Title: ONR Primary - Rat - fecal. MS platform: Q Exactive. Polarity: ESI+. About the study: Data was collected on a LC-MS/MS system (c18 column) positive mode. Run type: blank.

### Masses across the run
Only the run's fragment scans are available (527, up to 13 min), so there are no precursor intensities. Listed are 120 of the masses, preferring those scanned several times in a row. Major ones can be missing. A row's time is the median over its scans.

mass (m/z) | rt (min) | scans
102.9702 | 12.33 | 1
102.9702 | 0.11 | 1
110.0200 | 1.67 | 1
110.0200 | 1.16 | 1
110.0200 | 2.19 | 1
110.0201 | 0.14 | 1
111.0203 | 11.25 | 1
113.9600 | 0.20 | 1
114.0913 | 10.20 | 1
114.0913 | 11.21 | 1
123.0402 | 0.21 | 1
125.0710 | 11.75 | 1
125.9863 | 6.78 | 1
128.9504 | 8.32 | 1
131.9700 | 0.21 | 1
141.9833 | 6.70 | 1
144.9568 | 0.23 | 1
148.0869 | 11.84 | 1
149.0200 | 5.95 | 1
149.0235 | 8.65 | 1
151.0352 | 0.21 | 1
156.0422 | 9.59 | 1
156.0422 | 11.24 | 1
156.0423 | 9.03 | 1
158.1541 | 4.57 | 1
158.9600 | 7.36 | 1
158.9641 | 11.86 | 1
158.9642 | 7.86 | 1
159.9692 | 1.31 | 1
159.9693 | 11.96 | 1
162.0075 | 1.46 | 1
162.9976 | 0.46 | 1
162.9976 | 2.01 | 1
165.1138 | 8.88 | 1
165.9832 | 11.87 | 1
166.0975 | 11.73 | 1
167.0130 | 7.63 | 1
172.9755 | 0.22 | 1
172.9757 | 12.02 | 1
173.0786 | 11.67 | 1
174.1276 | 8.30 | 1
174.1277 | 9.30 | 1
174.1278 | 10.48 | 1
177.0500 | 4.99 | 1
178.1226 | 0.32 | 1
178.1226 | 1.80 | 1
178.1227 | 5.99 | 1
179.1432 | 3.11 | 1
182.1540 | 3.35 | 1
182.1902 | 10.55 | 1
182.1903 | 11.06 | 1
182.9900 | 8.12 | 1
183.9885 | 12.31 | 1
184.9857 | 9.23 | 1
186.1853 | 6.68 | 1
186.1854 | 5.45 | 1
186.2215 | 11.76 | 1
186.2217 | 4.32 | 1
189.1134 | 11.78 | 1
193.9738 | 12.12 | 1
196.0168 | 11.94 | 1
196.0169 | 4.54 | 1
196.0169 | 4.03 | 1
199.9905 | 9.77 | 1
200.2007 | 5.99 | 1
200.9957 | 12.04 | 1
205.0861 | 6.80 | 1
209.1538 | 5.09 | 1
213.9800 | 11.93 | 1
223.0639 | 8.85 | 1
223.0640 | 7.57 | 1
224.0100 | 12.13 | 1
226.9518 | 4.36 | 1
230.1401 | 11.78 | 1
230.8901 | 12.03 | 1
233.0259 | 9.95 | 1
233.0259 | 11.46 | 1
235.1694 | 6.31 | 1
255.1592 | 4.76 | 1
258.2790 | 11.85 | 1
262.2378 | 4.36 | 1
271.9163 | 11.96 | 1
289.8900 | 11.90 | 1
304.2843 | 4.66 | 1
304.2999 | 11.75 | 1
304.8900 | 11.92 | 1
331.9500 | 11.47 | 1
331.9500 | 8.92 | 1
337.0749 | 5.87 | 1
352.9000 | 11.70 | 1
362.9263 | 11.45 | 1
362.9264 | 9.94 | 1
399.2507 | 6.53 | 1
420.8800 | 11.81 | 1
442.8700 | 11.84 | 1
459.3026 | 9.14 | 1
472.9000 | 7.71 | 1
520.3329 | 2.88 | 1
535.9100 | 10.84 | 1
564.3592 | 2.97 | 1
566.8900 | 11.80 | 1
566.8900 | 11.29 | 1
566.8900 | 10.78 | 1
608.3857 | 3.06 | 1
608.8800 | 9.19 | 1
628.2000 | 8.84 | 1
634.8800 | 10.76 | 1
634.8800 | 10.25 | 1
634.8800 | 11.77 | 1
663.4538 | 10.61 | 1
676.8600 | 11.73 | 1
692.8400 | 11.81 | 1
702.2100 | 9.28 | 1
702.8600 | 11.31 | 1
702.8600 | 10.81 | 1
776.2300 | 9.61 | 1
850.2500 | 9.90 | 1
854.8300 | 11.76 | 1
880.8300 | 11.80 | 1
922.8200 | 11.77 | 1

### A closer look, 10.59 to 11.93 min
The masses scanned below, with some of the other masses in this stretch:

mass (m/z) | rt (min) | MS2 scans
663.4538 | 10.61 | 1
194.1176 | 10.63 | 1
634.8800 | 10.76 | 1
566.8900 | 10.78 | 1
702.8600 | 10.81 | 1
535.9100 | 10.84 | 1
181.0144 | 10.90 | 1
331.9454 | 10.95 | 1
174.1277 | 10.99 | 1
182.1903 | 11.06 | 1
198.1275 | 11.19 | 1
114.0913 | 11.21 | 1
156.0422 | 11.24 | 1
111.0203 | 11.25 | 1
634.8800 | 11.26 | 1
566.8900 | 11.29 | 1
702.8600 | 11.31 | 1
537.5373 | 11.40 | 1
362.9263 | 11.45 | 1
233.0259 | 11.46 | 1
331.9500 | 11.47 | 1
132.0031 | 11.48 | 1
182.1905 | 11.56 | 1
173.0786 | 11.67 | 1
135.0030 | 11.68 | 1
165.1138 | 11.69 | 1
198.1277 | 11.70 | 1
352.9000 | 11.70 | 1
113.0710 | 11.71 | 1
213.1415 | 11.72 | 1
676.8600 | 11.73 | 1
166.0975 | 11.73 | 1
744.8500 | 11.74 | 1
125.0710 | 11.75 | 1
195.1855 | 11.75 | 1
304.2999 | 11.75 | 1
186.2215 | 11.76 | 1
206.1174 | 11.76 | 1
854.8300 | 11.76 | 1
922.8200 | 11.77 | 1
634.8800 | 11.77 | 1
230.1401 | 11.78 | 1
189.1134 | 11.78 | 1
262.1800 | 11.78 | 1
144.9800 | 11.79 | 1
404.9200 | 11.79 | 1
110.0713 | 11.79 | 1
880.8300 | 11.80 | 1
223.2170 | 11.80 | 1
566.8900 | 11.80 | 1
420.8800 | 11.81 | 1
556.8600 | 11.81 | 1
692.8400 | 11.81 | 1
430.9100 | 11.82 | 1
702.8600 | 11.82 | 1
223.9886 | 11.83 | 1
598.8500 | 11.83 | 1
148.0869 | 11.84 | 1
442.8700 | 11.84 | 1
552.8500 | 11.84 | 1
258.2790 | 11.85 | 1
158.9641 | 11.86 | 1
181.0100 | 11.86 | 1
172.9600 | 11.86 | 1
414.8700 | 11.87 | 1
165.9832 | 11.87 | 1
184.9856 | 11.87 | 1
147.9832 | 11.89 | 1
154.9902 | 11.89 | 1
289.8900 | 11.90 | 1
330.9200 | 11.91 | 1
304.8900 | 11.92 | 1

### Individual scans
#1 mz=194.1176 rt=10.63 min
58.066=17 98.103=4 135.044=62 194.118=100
C11H16NO2+; most likely C11H15NO2 as [M+H]+. No structure assigned.
Peaks: 194.118 = C11H16NO2+ precursor; 135.044 = C8H7O2+; 58.066 = C3H8N+
Chance of each structure for C11H15NO2 [M+H]+: 1,3-Benzodioxolylbutanamine, CCC(N)Cc1ccc2c(c1)OCO2, p=13%; CNC(C)Cc1cccc(C(=O)O)c1 (in silico), p=7%; 3-[[ethyl(methyl)amino]methyl]benzoic acid, CCN(C)Cc1cccc(C(=O)O)c1, p=5%; something else, p=75%

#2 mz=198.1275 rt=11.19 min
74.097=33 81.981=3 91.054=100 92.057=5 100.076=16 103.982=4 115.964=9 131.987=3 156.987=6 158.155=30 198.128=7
Ion formula C14H16N+; adduct and structure open.
Peaks: 198.128 = C14H16N+ precursor; 91.054 = C7H7+

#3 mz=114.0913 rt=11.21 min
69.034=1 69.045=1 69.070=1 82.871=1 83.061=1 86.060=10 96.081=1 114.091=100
Ion formula C6H12NO+; adduct and structure open.
Peaks: 114.091 = C6H12NO+ precursor; 96.081 = C6H10N+; 86.060 = C4H8NO+; 69.070 = C5H9+; 69.034 = C4H5O+

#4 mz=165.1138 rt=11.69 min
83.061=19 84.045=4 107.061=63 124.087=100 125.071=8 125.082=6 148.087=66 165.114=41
Ion formula C8H13N4+; adduct and structure open.
Peaks: 165.114 = C8H13N4+ precursor; 148.087 = C8H10N3+; 125.082 = C5H9N4+; 124.087 = C6H10N3+; 107.061 = C6H7N2+; 83.061 = C4H7N2+

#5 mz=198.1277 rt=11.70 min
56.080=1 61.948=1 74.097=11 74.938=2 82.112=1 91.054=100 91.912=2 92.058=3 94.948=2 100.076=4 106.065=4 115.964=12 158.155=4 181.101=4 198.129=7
Ion formula C14H16N+; adduct and structure open.
Peaks: 198.129 = C14H16N+ precursor; 106.065 = C7H8N+; 91.054 = C7H7+

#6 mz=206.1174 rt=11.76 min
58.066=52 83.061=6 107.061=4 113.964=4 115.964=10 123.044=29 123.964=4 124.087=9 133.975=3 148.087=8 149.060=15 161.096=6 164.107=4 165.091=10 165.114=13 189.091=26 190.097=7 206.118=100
Ion formula C12H16NO2+; adduct and structure open.
Peaks: 206.118 = C12H16NO2+ precursor; 189.091 = C12H13O2+; 165.091 = C10H13O2+; 164.107 = C10H14NO+; 161.096 = C11H13O+; 149.060 = C9H9O2+; 123.044 = C7H7O2+; 58.066 = C3H8N+

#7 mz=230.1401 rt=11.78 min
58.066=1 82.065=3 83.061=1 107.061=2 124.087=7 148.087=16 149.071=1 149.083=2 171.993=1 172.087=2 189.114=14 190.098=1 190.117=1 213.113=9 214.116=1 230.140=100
Ion formula C12H16N5+; adduct and structure open. Class: Diazines.
Peaks: 230.140 = C12H16N5+ precursor; 213.113 = C12H13N4+; 189.114 = C10H13N4+; 172.087 = C10H10N3+; 149.083 = C7H9N4+; 148.087 = C8H10N3+; 124.087 = C6H10N3+; 107.061 = C6H7N2+; 82.065 = C5H8N+; 58.066 = C3H8N+

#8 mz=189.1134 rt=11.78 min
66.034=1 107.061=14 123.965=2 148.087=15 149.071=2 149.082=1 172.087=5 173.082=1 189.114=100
Ion formula C10H13N4+; adduct and structure open. Possibly formed in the source.
Peaks: 189.114 = C10H13N4+ precursor; 173.082 = C9H9N4+; 172.087 = C10H10N3+; 149.082 = C7H9N4+; 148.087 = C8H10N3+; 107.061 = C6H7N2+; 66.034 = C4H4N+

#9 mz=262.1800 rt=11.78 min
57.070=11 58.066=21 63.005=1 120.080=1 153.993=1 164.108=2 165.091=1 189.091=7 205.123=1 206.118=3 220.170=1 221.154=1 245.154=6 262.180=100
Ion formula C16H24NO2+; adduct and structure open.
Peaks: 262.180 = C16H24NO2+ precursor; 245.154 = C16H21O2+; 221.154 = C14H21O2+; 220.170 = C14H22NO+; 206.118 = C12H16NO2+; 205.123 = C13H17O2+; 189.091 = C12H13O2+; 165.091 = C10H13O2+; 164.108 = C10H14NO+; 58.066 = C3H8N+; 57.070 = C4H9+

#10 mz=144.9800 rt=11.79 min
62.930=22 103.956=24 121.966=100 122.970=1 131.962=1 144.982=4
Reads as inorganic or metal-containing ion. A better scan would help confirm this.

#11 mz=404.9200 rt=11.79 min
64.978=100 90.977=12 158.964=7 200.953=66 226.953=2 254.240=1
Reads as inorganic or metal-containing ion.

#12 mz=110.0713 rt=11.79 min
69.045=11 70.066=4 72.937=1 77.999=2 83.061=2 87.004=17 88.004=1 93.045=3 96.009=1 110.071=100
Tentative composition C5H8N3+.

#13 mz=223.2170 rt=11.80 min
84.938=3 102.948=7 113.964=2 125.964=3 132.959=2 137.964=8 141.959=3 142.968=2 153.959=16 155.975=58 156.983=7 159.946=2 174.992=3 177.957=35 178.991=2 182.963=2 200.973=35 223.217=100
Tentative composition C14H27N2+. A better scan would help confirm this. Much of the strong signal is not assigned to this ion.

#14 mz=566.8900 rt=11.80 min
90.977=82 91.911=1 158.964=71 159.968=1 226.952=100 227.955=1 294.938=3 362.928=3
Reads as salt cluster ion.

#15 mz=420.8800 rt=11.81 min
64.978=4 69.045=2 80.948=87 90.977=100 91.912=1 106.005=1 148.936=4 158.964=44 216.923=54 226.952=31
Reads as inorganic or metal-containing ion.

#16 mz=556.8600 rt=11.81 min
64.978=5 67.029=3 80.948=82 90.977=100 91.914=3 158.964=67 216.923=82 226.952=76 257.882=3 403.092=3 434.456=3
Reads as inorganic or metal-containing ion.

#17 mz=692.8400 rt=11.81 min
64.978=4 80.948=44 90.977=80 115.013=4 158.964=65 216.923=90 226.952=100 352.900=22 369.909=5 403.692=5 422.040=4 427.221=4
Reads as inorganic or metal-containing ion.

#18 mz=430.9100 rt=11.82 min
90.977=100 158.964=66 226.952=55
Reads as salt cluster ion.

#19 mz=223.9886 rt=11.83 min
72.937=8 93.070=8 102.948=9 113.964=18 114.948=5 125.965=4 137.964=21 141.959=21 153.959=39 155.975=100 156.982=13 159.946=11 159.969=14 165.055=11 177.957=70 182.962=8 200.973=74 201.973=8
Reads as inorganic or metal-containing ion.

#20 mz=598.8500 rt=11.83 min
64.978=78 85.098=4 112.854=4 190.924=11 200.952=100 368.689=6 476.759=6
Reads as inorganic or metal-containing ion.

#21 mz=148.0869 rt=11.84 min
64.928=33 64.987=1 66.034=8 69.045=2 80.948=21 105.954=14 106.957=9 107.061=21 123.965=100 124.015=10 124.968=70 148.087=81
Tentative composition C8H10N3+. Much of the strong signal is not assigned to this ion.

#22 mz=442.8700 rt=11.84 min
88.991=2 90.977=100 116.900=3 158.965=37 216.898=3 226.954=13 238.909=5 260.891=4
Reads as inorganic or metal-containing ion.

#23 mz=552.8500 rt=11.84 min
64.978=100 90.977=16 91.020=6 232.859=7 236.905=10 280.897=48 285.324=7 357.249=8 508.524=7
Reads as inorganic or metal-containing ion.

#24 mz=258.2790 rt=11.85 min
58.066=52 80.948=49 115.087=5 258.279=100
Ion formula C16H36NO+; adduct and structure open.
Peaks: 258.279 = C16H36NO+ precursor; 58.066 = C3H8N+

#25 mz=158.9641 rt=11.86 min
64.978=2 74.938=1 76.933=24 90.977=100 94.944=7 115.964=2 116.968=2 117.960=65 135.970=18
Reads as salt cluster ion.

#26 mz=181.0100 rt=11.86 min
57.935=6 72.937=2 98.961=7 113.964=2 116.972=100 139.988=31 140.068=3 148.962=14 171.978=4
Reads as inorganic or metal-containing ion.

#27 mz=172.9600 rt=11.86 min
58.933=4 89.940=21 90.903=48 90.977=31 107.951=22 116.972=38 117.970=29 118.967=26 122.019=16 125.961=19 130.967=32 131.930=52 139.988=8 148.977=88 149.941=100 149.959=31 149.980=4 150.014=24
Reads as inorganic or metal-containing ion.

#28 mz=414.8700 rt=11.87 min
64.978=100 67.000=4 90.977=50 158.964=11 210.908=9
Reads as inorganic or metal-containing ion.

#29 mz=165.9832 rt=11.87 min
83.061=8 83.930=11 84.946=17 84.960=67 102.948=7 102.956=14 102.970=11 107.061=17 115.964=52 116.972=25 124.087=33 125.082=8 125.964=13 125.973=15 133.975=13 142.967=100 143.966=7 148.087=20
Reads as inorganic or metal-containing ion.

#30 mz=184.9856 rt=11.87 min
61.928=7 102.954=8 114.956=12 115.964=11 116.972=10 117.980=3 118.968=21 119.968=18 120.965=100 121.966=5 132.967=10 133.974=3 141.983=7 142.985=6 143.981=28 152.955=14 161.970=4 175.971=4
Reads as inorganic or metal-containing ion.

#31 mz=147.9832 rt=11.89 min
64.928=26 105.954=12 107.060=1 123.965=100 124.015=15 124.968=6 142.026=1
Reads as inorganic or metal-containing ion.

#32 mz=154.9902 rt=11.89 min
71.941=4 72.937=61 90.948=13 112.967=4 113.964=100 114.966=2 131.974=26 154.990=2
Reads as inorganic or metal-containing ion.

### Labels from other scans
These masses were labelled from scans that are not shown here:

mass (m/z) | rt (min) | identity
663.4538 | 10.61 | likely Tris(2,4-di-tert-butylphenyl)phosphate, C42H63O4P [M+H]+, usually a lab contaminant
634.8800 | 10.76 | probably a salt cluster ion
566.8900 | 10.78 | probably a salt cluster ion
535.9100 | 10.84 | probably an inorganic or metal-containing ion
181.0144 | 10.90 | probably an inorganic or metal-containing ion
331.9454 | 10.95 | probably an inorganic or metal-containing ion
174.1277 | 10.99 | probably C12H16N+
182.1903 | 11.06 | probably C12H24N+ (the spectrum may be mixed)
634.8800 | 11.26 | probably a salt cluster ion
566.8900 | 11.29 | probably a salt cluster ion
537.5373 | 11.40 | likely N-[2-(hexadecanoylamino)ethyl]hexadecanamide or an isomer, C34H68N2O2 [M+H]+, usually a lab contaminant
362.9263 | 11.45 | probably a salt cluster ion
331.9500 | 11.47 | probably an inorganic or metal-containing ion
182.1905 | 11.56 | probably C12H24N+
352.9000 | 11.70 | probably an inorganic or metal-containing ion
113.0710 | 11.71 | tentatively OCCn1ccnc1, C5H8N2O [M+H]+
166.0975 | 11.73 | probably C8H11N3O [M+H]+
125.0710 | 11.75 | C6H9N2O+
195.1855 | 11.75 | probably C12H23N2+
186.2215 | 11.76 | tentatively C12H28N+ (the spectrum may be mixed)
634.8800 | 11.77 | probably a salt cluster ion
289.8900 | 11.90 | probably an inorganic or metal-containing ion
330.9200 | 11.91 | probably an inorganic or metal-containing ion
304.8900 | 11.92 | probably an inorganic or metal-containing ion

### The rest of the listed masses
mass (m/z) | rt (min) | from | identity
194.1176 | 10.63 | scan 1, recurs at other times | probably C11H15NO2 [M+H]+ (perhaps background, or a peak's tail)
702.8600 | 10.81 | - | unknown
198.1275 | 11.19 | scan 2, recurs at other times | C14H16N+ (perhaps background, or a peak's tail)
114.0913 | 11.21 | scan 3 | C6H12NO+
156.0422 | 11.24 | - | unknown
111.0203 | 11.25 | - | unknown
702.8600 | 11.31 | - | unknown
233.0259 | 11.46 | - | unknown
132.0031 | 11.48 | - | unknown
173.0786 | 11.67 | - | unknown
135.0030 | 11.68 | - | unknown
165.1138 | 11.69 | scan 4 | C8H13N4+
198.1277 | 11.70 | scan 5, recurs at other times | C14H16N+ (perhaps background, or a peak's tail)
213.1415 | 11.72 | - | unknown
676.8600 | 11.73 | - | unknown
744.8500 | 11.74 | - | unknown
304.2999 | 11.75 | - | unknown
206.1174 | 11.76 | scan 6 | C12H16NO2+
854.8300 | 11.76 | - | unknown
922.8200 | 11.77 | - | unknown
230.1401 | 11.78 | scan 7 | C12H16N5+
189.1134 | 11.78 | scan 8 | C10H13N4+
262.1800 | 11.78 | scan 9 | C16H24NO2+
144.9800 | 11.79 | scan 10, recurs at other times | probably an inorganic or metal-containing ion (perhaps background, or a peak's tail)
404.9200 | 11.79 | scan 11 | probably an inorganic or metal-containing ion
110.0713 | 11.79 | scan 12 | tentatively C5H8N3+
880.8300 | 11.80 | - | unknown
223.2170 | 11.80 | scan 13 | tentatively C14H27N2+ (the spectrum may be mixed)
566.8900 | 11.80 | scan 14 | probably a salt cluster ion
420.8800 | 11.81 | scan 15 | probably an inorganic or metal-containing ion
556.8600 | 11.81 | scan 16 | probably an inorganic or metal-containing ion
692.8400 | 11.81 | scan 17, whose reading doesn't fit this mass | unknown
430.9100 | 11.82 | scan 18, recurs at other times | probably a salt cluster ion (perhaps background, or a peak's tail)
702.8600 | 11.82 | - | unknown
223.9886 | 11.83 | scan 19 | probably an inorganic or metal-containing ion
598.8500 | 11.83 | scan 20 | probably an inorganic or metal-containing ion
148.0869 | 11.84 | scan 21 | tentatively C8H10N3+ (the spectrum may be mixed)
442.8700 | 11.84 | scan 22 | probably an inorganic or metal-containing ion
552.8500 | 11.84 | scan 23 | probably an inorganic or metal-containing ion
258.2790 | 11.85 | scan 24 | C16H36NO+
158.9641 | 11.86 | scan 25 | probably a salt cluster ion
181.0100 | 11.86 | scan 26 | probably an inorganic or metal-containing ion
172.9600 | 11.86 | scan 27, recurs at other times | probably an inorganic or metal-containing ion (perhaps background, or a peak's tail)
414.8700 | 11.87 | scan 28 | probably an inorganic or metal-containing ion
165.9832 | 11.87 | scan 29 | probably an inorganic or metal-containing ion
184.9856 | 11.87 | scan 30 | probably an inorganic or metal-containing ion
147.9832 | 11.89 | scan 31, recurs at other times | probably an inorganic or metal-containing ion (perhaps background, or a peak's tail)
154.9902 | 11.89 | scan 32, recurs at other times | probably an inorganic or metal-containing ion (perhaps background, or a peak's tail)